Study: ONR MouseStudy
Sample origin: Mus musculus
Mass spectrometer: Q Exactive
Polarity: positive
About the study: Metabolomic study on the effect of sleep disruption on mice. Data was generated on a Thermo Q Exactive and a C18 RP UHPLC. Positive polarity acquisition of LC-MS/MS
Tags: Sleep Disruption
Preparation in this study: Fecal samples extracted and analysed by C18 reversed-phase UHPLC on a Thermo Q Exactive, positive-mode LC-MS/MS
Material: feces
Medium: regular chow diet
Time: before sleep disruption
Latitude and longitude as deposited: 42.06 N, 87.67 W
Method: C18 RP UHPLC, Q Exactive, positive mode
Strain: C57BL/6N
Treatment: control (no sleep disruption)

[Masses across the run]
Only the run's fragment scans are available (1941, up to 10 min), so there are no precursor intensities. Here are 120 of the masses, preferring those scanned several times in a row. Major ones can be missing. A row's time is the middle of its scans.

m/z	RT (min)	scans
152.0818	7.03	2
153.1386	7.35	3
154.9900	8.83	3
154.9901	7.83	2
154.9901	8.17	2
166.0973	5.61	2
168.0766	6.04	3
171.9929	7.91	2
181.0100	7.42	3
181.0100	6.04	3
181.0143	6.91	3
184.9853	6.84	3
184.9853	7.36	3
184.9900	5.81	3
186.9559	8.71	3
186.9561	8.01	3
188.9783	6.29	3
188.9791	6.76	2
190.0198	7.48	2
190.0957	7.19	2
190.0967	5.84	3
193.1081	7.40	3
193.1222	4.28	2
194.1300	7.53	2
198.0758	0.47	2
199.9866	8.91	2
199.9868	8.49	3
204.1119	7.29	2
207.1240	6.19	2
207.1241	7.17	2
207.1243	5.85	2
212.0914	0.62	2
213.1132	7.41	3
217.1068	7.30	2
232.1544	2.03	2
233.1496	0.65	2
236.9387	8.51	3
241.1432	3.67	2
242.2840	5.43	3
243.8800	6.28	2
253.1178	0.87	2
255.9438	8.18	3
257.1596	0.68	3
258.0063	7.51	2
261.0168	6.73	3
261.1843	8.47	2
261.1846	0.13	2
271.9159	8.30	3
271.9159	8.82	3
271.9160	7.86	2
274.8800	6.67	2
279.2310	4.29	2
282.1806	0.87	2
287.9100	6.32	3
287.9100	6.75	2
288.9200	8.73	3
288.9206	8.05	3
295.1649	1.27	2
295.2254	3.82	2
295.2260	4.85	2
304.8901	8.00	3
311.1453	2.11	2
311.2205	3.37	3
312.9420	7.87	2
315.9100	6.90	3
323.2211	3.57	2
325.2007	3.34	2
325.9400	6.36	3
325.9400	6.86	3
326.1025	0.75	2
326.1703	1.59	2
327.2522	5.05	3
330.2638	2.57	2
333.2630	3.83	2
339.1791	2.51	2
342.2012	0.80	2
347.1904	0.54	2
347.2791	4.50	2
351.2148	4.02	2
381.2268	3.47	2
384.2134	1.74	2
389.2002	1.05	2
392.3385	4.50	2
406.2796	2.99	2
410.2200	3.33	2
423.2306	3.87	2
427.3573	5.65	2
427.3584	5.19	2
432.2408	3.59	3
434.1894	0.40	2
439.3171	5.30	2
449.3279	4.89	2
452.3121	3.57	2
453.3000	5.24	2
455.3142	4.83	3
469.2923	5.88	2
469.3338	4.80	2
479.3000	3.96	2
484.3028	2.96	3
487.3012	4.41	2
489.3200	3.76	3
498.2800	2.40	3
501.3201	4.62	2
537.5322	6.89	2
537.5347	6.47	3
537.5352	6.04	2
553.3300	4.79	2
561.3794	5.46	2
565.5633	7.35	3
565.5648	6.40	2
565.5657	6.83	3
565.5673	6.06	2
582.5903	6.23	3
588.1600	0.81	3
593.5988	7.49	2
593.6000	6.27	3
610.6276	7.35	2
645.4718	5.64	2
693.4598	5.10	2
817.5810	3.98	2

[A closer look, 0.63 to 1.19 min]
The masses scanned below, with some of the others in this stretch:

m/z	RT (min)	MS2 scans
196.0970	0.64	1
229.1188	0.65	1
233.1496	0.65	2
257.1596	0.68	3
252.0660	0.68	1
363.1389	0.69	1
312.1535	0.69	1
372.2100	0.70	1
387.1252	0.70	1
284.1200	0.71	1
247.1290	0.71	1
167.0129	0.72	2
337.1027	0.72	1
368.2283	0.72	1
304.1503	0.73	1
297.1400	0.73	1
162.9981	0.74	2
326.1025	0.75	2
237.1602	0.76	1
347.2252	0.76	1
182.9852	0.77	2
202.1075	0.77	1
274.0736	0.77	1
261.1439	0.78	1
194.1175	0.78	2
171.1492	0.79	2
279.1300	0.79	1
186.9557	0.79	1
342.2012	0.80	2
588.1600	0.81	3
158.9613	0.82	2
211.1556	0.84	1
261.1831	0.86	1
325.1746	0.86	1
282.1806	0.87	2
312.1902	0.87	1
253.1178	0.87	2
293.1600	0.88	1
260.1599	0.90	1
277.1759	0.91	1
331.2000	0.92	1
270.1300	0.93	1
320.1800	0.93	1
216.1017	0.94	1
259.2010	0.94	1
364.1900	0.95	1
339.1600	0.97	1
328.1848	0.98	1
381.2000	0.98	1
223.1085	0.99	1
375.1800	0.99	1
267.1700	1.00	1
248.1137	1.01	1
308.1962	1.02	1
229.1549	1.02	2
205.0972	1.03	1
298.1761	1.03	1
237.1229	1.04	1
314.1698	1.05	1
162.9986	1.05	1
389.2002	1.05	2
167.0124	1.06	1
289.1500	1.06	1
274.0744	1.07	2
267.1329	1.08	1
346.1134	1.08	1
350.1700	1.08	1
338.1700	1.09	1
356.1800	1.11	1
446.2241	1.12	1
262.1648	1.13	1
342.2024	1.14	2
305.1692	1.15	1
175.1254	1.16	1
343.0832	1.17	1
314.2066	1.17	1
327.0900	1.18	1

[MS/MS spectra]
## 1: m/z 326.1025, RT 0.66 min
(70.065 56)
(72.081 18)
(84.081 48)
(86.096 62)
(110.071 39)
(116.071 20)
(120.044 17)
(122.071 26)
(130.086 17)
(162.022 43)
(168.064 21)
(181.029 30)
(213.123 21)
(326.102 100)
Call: Low-mass fragments fit 116.071 C5H10NO2+, 86.096 C5H12N+, 84.081 C5H10N+, 72.081 C4H10N+, 70.065 C4H8N+. Often a marker: 86.096 (leucine or isoleucine immonium), 84.081 (lysine or pipecolate immonium), 70.065 (proline immonium); isomers are possible.

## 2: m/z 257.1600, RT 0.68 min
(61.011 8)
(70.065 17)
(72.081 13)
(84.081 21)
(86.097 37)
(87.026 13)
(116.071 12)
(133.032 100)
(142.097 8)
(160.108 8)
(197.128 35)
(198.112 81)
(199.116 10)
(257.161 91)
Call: C11H21N4O3+; most likely C11H20N4O3 as [M+H]+. No structure assigned. Likely class: Carboxylic acids and derivatives.
Peak formulas, by exact mass:
  70.065 C4H8N+
  72.081 C4H10N+
  84.081 C5H10N+
  86.097 C5H12N+
  116.071 C5H10NO2+
  142.097 C6H12N3O+
  160.108 C6H14N3O2+ (C5H7NO lost)
  197.128 C10H17N2O2+ (CH4N2O lost)
  198.112 C10H16NO3+ (CH5N3 lost)
  257.161 precursor
Ranked candidates for C11H20N4O3 [M+H]+:
  N=C(N)NCCCCC(=O)N1CCCC1C(=O)O (in silico): 12%
  none of these: 88%

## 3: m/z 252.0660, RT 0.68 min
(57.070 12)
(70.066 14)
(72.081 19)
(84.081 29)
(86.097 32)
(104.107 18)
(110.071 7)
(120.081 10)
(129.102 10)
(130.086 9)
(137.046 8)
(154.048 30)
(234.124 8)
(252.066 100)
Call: Ion formula probably C10H15NNaO3S+. This ion alone may not settle the call.
Peak formulas, by exact mass:
  57.070 C4H9+
  70.066 C4H8N+
  72.081 C4H10N+
  84.081 C5H10N+
  86.097 C5H12N+
  120.081 C8H10N+
  130.086 C6H12NO2+
  154.048 C5H9NNaO3+ (C5H6S lost)
  252.066 precursor

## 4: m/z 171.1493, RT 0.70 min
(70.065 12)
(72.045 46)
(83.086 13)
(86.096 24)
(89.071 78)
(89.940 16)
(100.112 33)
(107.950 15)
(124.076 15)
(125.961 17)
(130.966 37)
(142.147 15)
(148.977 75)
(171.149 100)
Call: C9H19N2O+; most likely C9H18N2O as [M+H]+. No structure assigned.
Peak formulas, by exact mass:
  70.065 C4H8N+
  72.045 C3H6NO+ (C6H13N lost)
  83.086 C6H11+ (C3H8N2O lost)
  86.096 C5H12N+ (C4H7NO lost)
  89.071 C3H9N2O+ (C6H10 lost)
  100.112 C6H14N+ (C3H5NO lost)
  171.149 precursor
Ranked candidates for C9H18N2O [M+H]+:
  3-Cyclohexyl-1,1-dimethylurea, CN(C)C(=O)NC1CCCCC1: 13%
  1-Cyclohexyl-3-ethylurea, CCNC(=O)NC1CCCCC1: 3%
  none of these: 84%

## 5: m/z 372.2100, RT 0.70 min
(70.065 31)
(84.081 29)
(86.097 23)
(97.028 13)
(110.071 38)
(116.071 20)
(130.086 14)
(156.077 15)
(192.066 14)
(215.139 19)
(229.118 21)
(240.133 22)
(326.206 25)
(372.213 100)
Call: Composition C17H30N3O6+; not identified further.
Peak formulas, by exact mass:
  70.065 C4H8N+
  84.081 C5H10N+
  86.097 C5H12N+
  97.028 C5H5O2+
  110.071 C5H8N3+
  116.071 C5H10NO2+
  130.086 C6H12NO2+
  156.077 C6H10N3O2+
  192.066 C10H10NO3+
  215.139 C10H19N2O3+
  229.118 C10H17N2O4+
  240.133 C11H18N3O3+
  326.206 C16H28N3O4+ (CH2O2 lost)
  372.213 precursor

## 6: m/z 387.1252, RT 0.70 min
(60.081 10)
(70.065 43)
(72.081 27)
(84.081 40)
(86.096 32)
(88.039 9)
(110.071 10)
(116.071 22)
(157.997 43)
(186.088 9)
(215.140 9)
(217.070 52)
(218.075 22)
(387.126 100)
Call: Low-mass fragments fit 116.071 C5H10NO2+, 88.039 C3H6NO2+, 86.096 C5H12N+, 84.081 C5H10N+, 72.081 C4H10N+, 70.065 C4H8N+, 60.081 C3H10N+. Often a marker: 86.096 (leucine or isoleucine immonium), 84.081 (lysine or pipecolate immonium), 70.065 (proline immonium); isomers are possible.

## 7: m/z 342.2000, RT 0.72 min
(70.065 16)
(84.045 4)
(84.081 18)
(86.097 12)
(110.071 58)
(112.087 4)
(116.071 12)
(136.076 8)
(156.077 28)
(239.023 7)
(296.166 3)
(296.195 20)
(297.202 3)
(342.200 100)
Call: Candidate ion formulas, none certain: C16H28N3O5+ 0.24. Precursor loses CH2O2 to 296.195. Low-mass fragments fit 116.071 C5H10NO2+, 86.097 C5H12N+, 84.081 C5H10N+, 84.045 C4H6NO+, 70.065 C4H8N+. Often a marker: 86.097 (leucine or isoleucine immonium), 84.081 (lysine or pipecolate immonium), 70.065 (proline immonium); isomers are possible.

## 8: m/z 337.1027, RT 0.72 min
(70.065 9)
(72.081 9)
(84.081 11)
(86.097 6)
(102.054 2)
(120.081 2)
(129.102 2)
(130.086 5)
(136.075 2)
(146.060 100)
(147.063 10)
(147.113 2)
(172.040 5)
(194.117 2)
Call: Candidate ion formulas, none certain: C15H17N2O7+ 0.43. Low-mass fragments fit 86.097 C5H12N+, 84.081 C5H10N+, 72.081 C4H10N+, 70.065 C4H8N+.

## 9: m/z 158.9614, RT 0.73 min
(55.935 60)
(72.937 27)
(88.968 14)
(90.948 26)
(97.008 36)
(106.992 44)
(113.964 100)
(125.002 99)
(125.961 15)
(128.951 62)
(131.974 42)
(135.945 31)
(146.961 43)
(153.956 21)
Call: Reads as salt cluster ion.

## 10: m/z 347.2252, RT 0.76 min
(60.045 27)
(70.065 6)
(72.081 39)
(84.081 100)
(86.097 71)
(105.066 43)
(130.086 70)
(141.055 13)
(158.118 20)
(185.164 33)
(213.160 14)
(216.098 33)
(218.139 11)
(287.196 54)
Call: Low-mass fragments fit 86.097 C5H12N+, 84.081 C5H10N+, 72.081 C4H10N+, 70.065 C4H8N+, 60.045 C2H6NO+. Often a marker: 86.097 (leucine or isoleucine immonium), 84.081 (lysine or pipecolate immonium); isomers are possible.

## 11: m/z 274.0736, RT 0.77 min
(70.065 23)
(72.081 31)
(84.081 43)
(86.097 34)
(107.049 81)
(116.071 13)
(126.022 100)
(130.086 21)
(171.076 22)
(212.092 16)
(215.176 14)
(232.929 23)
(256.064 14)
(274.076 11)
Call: C11H16NO5S+; most likely C11H15NO5S as [M+H]+. No structure assigned. Likely class: Phenols.
Peak formulas, by exact mass:
  70.065 C4H8N+
  72.081 C4H10N+
  84.081 C5H10N+
  86.097 C5H12N+
  107.049 C7H7O+
  116.071 C5H10NO2+
  126.022 C2H8NO3S+
  130.086 C6H12NO2+
  212.092 C10H14NO4+ (CH2OS lost)
  256.064 C11H14NO4S+ (H2O lost)
  274.076 precursor
Ranked candidates for C11H15NO5S [M+H]+:
  2-[3-(4-hydroxyphenyl)propanoylamino]ethanesulfonic acid, O=C(CCc1ccc(O)cc1)NCCS(=O)(=O)O (in silico): 22%
  none of these: 78%

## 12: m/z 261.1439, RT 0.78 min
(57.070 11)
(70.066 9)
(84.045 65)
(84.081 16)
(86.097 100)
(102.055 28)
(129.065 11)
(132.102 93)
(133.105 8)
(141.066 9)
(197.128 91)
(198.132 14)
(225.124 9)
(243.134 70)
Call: C11H21N2O5+; most likely C11H20N2O5 as [M+H]+. No structure assigned. Likely class: Carboxylic acids and derivatives.
Peak formulas, by exact mass:
  57.070 C4H9+
  70.066 C4H8N+
  84.045 C4H6NO+
  84.081 C5H10N+
  86.097 C5H12N+
  102.055 C4H8NO2+
  129.065 C5H9N2O2+
  132.102 C6H14NO2+
  141.066 C6H9N2O2+
  197.128 C10H17N2O2+ (CH2O2 + H2O lost)
  225.124 C11H17N2O3+ (2 H2O lost)
  243.134 C11H19N2O4+ (H2O lost)
Ranked candidates for C11H20N2O5 [M+H]+:
  glutamylisoleucine, CCC(C)C(NC(=O)C(N)CCC(=O)O)C(=O)O: 43%
  Glu-Leu, CC(C)CC(NC(=O)C(N)CCC(=O)O)C(=O)O: 3%
  gamma-Glu-Ile, CCC(C)C(NC(=O)CCC(N)C(=O)O)C(=O)O: 3%
  none of these: 51%

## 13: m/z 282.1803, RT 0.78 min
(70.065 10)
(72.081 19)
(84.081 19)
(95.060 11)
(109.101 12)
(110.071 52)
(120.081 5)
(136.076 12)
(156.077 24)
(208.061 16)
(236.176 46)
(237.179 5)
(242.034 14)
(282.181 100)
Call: Tentatively 3-(1H-imidazol-5-yl)-2-(octanoylamino)propanoic acid, CCCCCCCC(=O)NC(Cc1cnc[nH]1)C(=O)O or a related isomer (C14H23N3O3, [M+H]+). Likely class: Carboxylic acids and derivatives.
Peak formulas, by exact mass:
  70.065 C4H8N+
  72.081 C4H10N+
  84.081 C5H10N+
  95.060 C5H7N2+
  109.101 C8H13+
  110.071 C5H8N3+
  120.081 C8H10N+
  136.076 C8H10NO+
  156.077 C6H10N3O2+
  236.176 C13H22N3O+ (CH2O2 lost)
  282.181 precursor

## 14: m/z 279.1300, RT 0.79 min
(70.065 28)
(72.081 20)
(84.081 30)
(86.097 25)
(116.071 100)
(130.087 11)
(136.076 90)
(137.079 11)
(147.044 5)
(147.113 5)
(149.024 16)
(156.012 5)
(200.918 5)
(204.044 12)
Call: Candidate ion formulas, none certain: C9H19N4O6+ 0.14. Low-mass fragments fit 116.071 C5H10NO2+, 86.097 C5H12N+, 84.081 C5H10N+, 72.081 C4H10N+, 70.065 C4H8N+. Often a marker: 86.097 (leucine or isoleucine immonium), 84.081 (lysine or pipecolate immonium), 70.065 (proline immonium); isomers are possible.

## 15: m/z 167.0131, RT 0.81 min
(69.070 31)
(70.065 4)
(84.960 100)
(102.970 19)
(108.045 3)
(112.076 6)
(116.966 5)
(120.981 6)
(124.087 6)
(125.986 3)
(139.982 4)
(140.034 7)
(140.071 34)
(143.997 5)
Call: Probably not a sample metabolite as such: calcium adduct ion, CaC5H7N2O2+.

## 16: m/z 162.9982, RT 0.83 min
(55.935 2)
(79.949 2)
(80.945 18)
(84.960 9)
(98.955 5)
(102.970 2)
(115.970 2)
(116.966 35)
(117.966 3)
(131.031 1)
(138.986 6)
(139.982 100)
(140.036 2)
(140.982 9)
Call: Reads as inorganic or metal-containing ion.

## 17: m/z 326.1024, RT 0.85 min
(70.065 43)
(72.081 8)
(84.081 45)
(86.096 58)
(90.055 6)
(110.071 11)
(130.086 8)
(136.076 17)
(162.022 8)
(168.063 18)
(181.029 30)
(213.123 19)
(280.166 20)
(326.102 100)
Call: Low-mass fragments fit 90.055 C3H8NO2+, 86.096 C5H12N+, 84.081 C5H10N+, 72.081 C4H10N+, 70.065 C4H8N+. Often a marker: 86.096 (leucine or isoleucine immonium), 84.081 (lysine or pipecolate immonium), 70.065 (proline immonium); isomers are possible.

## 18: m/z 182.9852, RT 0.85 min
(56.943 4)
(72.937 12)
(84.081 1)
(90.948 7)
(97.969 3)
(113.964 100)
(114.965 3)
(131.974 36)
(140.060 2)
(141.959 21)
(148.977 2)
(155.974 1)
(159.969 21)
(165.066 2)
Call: Reads as inorganic or metal-containing ion.

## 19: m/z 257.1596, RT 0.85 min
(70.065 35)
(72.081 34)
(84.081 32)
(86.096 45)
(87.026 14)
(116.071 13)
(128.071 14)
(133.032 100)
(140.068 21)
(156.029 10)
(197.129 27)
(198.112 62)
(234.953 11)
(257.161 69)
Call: C11H21N4O3+; most likely C11H20N4O3 as [M+H]+. No structure assigned. Likely class: Carboxylic acids and derivatives.
Peak formulas, by exact mass:
  70.065 C4H8N+
  72.081 C4H10N+
  84.081 C5H10N+
  86.096 C5H12N+
  116.071 C5H10NO2+
  128.071 C6H10NO2+
  197.129 C10H17N2O2+ (CH4N2O lost)
  198.112 C10H16NO3+ (CH5N3 lost)
  257.161 precursor
Ranked candidates for C11H20N4O3 [M+H]+:
  N=C(N)NCCCCC(=O)N1CCCC1C(=O)O (in silico): 12%
  none of these: 88%

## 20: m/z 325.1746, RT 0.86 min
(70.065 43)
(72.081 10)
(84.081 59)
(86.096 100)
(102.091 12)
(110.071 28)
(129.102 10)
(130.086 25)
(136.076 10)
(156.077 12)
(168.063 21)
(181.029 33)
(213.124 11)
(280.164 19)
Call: Ion formula probably C16H25N2O5+. The call may need more than this one scan.
Peak formulas, by exact mass:
  70.065 C4H8N+
  72.081 C4H10N+
  84.081 C5H10N+
  86.096 C5H12N+
  102.091 C5H12NO+
  129.102 C6H13N2O+
  130.086 C6H12NO2+
  136.076 C8H10NO+
  213.124 C10H17N2O3+

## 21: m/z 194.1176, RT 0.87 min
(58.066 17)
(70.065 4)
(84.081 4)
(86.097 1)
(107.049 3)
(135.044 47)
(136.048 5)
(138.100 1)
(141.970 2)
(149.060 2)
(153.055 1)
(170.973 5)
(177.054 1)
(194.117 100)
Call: C11H16NO2+; most likely C11H16NO2 as [M]+. No structure assigned.
Peak formulas, by exact mass:
  58.066 C3H8N+
  70.065 C4H8N+
  84.081 C5H10N+
  107.049 C7H7O+ (C4H9NO lost)
  135.044 C8H7O2+ (C3H9N lost)
  149.060 C9H9O2+ (C2H7N lost)
  194.117 precursor
Ranked candidates for C11H16NO2 [M]+:
  (4-carboxyphenyl)methyl-trimethylazanium, C[N+](C)(C)Cc1ccc(C(=O)O)cc1: 55%
  (3-carboxyphenyl)methyl-trimethylazanium, C[N+](C)(C)Cc1cccc(C(=O)O)c1: 6%
  none of these: 39%

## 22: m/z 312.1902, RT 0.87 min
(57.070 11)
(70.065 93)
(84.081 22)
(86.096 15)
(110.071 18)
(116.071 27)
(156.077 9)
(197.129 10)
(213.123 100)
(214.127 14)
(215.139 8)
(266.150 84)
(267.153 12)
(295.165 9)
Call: Tentatively Val-pro-pro, CC(C)C(N)C(=O)N1CCCC1C(=O)N1CCCC1C(=O)O or a related isomer (C15H25N3O4, [M+H]+).
Peak formulas, by exact mass:
  57.070 C4H9+
  70.065 C4H8N+
  84.081 C5H10N+
  86.096 C5H12N+
  110.071 C5H8N3+
  116.071 C5H10NO2+
  156.077 C6H10N3O2+
  197.129 C10H17N2O2+
  213.123 C10H17N2O3+ (C5H9NO lost)
  215.139 C10H19N2O3+ (C5H7NO lost)
  266.150 C13H20N3O3+ (C2H6O lost)
  295.165 C15H23N2O4+ (NH3 lost)

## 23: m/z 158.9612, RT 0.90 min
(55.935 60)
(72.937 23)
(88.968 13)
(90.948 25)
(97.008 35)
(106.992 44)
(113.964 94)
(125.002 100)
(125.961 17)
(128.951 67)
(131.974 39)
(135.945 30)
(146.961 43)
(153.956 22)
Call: Reads as inorganic or metal-containing ion.

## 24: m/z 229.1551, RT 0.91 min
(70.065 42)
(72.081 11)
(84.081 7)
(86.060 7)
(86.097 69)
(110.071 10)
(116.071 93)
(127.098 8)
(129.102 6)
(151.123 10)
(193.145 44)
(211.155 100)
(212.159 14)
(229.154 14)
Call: C11H21N2O3+; most likely C11H20N2O3 as [M+H]+. No structure assigned. Likely class: Carboxylic acids and derivatives.
Peak formulas, by exact mass:
  70.065 C4H8N+
  72.081 C4H10N+
  84.081 C5H10N+
  86.060 C4H8NO+
  86.097 C5H12N+
  116.071 C5H10NO2+
  129.102 C6H13N2O+
  151.123 C9H15N2+ (C2H6O3 lost)
  229.154 precursor
Ranked candidates for C11H20N2O3 [M+H]+:
  Leucylproline, CC(C)CC(N)C(=O)N1CCCC1C(=O)O: 21%
  H-Ile-Pro-OH, CCC(C)C(N)C(=O)N1CCCC1C(=O)O: 5%
  none of these: 74%

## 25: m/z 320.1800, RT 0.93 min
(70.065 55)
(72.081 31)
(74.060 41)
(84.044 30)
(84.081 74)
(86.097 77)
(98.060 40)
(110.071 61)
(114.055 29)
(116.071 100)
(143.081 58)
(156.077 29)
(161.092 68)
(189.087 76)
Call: C13H26N3O6+; most likely C13H25N3O6 as [M+H]+. No structure assigned. Likely class: Carboxylic acids and derivatives.
Peak formulas, by exact mass:
  70.065 C4H8N+
  72.081 C4H10N+
  74.060 C3H8NO+
  84.044 C4H6NO+
  84.081 C5H10N+
  86.097 C5H12N+
  98.060 C5H8NO+
  110.071 C5H8N3+
  114.055 C5H8NO2+
  116.071 C5H10NO2+
  143.081 C6H11N2O2+
  156.077 C6H10N3O2+
  161.092 C6H13N2O3+
  189.087 C7H13N2O4+
Ranked candidates for C13H25N3O6 [M+H]+:
  Ser-Thr-Ile, CCC(C)C(NC(=O)C(NC(=O)C(N)CO)C(C)O)C(=O)O: 11%
  Ser-Thr-Leu, CC(C)CC(NC(=O)C(NC(=O)C(N)CO)C(C)O)C(=O)O: 9%
  none of these: 80%

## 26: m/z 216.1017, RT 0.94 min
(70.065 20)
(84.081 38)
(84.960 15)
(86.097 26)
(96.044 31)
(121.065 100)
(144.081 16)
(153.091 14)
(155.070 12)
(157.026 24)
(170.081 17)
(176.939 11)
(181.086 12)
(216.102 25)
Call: Composition C13H14NO2+; not identified further.
Peak formulas, by exact mass:
  70.065 C4H8N+
  84.081 C5H10N+
  96.044 C5H6NO+
  121.065 C8H9O+ (C5H5NO lost)
  144.081 C10H10N+ (C3H4O2 lost)
  216.102 precursor

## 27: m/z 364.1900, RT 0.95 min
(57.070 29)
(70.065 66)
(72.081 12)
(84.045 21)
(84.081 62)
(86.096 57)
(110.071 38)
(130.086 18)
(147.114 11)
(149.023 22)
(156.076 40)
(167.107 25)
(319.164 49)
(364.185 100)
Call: Candidate ion formulas, none certain: C15H30N3O5S+ 0.09. Low-mass fragments fit 86.096 C5H12N+, 84.081 C5H10N+, 84.045 C4H6NO+, 72.081 C4H10N+, 70.065 C4H8N+, 57.070 C4H9+. Often a marker: 86.096 (leucine or isoleucine immonium), 84.081 (lysine or pipecolate immonium), 84.045 (glutamate or glutamine fragment); isomers are possible.

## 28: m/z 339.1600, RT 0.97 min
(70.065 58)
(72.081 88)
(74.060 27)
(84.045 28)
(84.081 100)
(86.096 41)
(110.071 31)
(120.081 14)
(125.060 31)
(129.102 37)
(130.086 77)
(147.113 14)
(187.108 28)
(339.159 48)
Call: Low-mass fragments fit 120.081 C8H10N+, 86.096 C5H12N+, 84.081 C5H10N+, 84.045 C4H6NO+, 74.060 C3H8NO+, 72.081 C4H10N+, 70.065 C4H8N+. Often a marker: 86.096 (leucine or isoleucine immonium), 84.081 (lysine or pipecolate immonium), 84.045 (glutamate or glutamine fragment); isomers are possible.

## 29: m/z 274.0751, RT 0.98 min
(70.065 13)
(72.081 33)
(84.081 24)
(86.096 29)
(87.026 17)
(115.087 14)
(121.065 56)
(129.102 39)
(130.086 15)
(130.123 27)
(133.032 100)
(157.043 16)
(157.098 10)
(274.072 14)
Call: C11H16NO5S+; most likely C11H15NO5S as [M+H]+. No structure assigned. A better scan would help confirm this.
Peak formulas, by exact mass:
  70.065 C4H8N+
  72.081 C4H10N+
  84.081 C5H10N+
  86.096 C5H12N+
  87.026 C4H7S+
  121.065 C8H9O+
  130.086 C6H12NO2+
  133.032 C5H9O2S+
  274.072 precursor
Ranked candidates for C11H15NO5S [M+H]+:
  O=C(CCc1cccc(O)c1)NCCS(=O)(=O)O (in silico): 14%
  none of these: 86%

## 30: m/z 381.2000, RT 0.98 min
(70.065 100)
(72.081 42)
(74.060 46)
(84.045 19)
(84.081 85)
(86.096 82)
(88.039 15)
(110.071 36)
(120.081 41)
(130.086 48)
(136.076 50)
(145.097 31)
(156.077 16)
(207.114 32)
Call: Low-mass fragments fit 145.097 C6H13N2O2+, 120.081 C8H10N+, 88.039 C3H6NO2+, 86.096 C5H12N+, 84.081 C5H10N+, 84.045 C4H6NO+, 74.060 C3H8NO+, 72.081 C4H10N+, 70.065 C4H8N+. Often a marker: 120.081 (phenylalanine immonium), 86.096 (leucine or isoleucine immonium), 84.081 (lysine or pipecolate immonium); isomers are possible.

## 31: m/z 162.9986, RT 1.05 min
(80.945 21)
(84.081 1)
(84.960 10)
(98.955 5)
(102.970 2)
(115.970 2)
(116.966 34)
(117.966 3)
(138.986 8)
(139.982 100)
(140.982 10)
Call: Reads as inorganic or metal-containing ion.

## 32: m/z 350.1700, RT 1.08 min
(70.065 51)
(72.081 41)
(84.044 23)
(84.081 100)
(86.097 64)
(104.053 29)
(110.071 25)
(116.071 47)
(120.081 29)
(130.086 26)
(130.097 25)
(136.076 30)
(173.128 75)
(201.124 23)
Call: Ion formula probably C15H25N3NaO5+. This ion alone may not settle the call.
Peak formulas, by exact mass:
  70.065 C4H8N+
  72.081 C4H10N+
  84.044 C4H6NO+
  84.081 C5H10N+
  86.097 C5H12N+
  110.071 C5H8N3+
  116.071 C5H10NO2+
  120.081 C8H10N+
  130.086 C6H12NO2+
  130.097 C5H12N3O+
  136.076 C8H10NO+
  173.128 C8H17N2O2+

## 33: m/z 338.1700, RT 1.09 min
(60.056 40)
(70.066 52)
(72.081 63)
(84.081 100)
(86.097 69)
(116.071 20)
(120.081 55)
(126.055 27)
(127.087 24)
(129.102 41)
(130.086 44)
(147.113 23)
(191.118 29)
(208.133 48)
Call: C16H24N3O5+; most likely C16H23N3O5 as [M+H]+. No structure assigned.
Peak formulas, by exact mass:
  70.066 C4H8N+
  72.081 C4H10N+
  84.081 C5H10N+
  86.097 C5H12N+
  116.071 C5H10NO2+
  120.081 C8H10N+
  126.055 C6H8NO2+
  127.087 C6H11N2O+
  129.102 C6H13N2O+
  130.086 C6H12NO2+
  147.113 C6H15N2O2+
  191.118 C11H15N2O+
  208.133 C12H18NO2+
Ranked candidates for C16H23N3O5 [M+H]+:
  Ala-Phe-Thr, CC(N)C(=O)NC(Cc1ccccc1)C(=O)NC(C(=O)O)C(C)O: 10%
  none of these: 90%

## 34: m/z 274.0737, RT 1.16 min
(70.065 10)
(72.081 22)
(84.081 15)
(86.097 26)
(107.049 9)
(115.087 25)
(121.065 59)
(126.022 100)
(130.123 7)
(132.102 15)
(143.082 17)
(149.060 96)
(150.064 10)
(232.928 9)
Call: C11H16NO5S+; most likely C11H15NO5S as [M+H]+. No structure assigned. Likely class: Fatty Acyls.
Peak formulas, by exact mass:
  70.065 C4H8N+
  72.081 C4H10N+
  84.081 C5H10N+
  86.097 C5H12N+
  107.049 C7H7O+
  121.065 C8H9O+
  126.022 C2H8NO3S+
  149.060 C9H9O2+
Ranked candidates for C11H15NO5S [M+H]+:
  O=C(CCc1cccc(O)c1)NCCS(=O)(=O)O (in silico): 19%
  none of these: 81%

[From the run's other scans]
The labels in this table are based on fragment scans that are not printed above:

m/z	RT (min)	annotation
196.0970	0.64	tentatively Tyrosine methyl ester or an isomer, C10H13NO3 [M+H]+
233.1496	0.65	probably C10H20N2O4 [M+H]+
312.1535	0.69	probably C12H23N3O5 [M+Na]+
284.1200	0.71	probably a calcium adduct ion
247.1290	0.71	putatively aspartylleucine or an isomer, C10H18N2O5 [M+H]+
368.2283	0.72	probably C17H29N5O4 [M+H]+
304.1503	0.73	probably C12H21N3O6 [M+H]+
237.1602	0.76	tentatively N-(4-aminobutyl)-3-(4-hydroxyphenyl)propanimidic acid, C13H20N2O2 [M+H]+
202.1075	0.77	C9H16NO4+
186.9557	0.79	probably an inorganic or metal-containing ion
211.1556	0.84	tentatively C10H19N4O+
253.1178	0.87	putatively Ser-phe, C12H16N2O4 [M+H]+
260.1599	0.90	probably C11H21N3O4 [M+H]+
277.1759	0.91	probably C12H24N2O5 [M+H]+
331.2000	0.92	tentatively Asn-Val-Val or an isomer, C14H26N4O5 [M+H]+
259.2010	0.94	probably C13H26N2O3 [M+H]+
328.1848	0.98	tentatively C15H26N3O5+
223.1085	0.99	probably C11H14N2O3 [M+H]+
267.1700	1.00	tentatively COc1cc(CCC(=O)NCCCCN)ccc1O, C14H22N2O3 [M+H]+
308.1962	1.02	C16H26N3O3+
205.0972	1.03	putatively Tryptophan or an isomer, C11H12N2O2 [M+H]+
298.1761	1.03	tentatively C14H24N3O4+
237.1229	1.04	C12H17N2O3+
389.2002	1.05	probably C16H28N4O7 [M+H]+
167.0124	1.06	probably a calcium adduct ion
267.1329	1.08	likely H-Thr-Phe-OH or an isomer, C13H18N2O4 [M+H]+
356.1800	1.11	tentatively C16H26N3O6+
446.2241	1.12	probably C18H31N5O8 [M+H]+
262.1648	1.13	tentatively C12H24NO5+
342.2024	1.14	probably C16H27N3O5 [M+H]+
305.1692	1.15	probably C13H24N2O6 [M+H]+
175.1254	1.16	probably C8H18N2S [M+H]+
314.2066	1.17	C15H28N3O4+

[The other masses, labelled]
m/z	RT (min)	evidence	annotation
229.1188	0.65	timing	probably [M+H-H2O]+ of the molecule that gives 247.1290 (putatively aspartylleucine or an isomer)
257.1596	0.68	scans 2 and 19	probably C11H20N4O3 [M+H]+
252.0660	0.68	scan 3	tentatively C10H15NNaO3S+
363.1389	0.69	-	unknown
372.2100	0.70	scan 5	C17H30N3O6+
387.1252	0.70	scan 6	unknown
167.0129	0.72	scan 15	probably a calcium adduct ion
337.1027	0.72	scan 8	unknown
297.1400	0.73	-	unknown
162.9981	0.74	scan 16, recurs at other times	probably an inorganic or metal-containing ion (perhaps background, or a peak's tail)
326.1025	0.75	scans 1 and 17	unknown
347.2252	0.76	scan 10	unknown
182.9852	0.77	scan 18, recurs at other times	probably an inorganic or metal-containing ion (perhaps background, or a peak's tail)
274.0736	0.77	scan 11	probably C11H15NO5S [M+H]+
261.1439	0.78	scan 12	probably C11H20N2O5 [M+H]+
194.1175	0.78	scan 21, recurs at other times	probably C11H16NO2 [M]+ (perhaps background, or a peak's tail)
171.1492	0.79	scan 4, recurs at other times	probably C9H18N2O [M+H]+ (perhaps background, or a peak's tail)
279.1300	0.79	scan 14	unknown
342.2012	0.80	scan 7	unknown
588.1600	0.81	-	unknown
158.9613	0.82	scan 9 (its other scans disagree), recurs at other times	probably a salt cluster ion (perhaps background, or a peak's tail)
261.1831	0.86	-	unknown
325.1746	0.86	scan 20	tentatively C16H25N2O5+
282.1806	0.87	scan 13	tentatively 3-(1H-imidazol-5-yl)-2-(octanoylamino)propanoic acid or an isomer, C14H23N3O3 [M+H]+
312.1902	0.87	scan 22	tentatively Val-pro-pro or an isomer, C15H25N3O4 [M+H]+
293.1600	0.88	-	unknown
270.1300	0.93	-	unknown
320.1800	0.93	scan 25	probably C13H25N3O6 [M+H]+
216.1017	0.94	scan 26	C13H14NO2+
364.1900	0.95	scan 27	unknown
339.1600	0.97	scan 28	unknown
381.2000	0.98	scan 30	unknown
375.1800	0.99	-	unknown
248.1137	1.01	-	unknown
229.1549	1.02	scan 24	probably C11H20N2O3 [M+H]+
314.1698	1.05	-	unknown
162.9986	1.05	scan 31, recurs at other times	probably an inorganic or metal-containing ion (perhaps background, or a peak's tail)
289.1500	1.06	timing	probably [M+Na]+ of the molecule that gives 267.1700 (tentatively COc1cc(CCC(=O)NCCCCN)ccc1O)
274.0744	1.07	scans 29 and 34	probably C11H15NO5S [M+H]+
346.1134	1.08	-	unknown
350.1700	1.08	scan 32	tentatively C15H25N3NaO5+
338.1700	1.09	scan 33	probably C16H23N3O5 [M+H]+
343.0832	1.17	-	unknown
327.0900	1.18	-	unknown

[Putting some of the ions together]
- At 0.71 min, 2 masses probably come from one molecule, putatively aspartylleucine or an isomer (C10H18N2O5): 247.1290 [M+H]+ and 229.1188 [M+H-H2O]+.
- At 1.00 min, 2 masses probably come from one molecule, tentatively COc1cc(CCC(=O)NCCCCN)ccc1O (C14H22N2O3): 267.1700 [M+H]+ and 289.1500 [M+Na]+.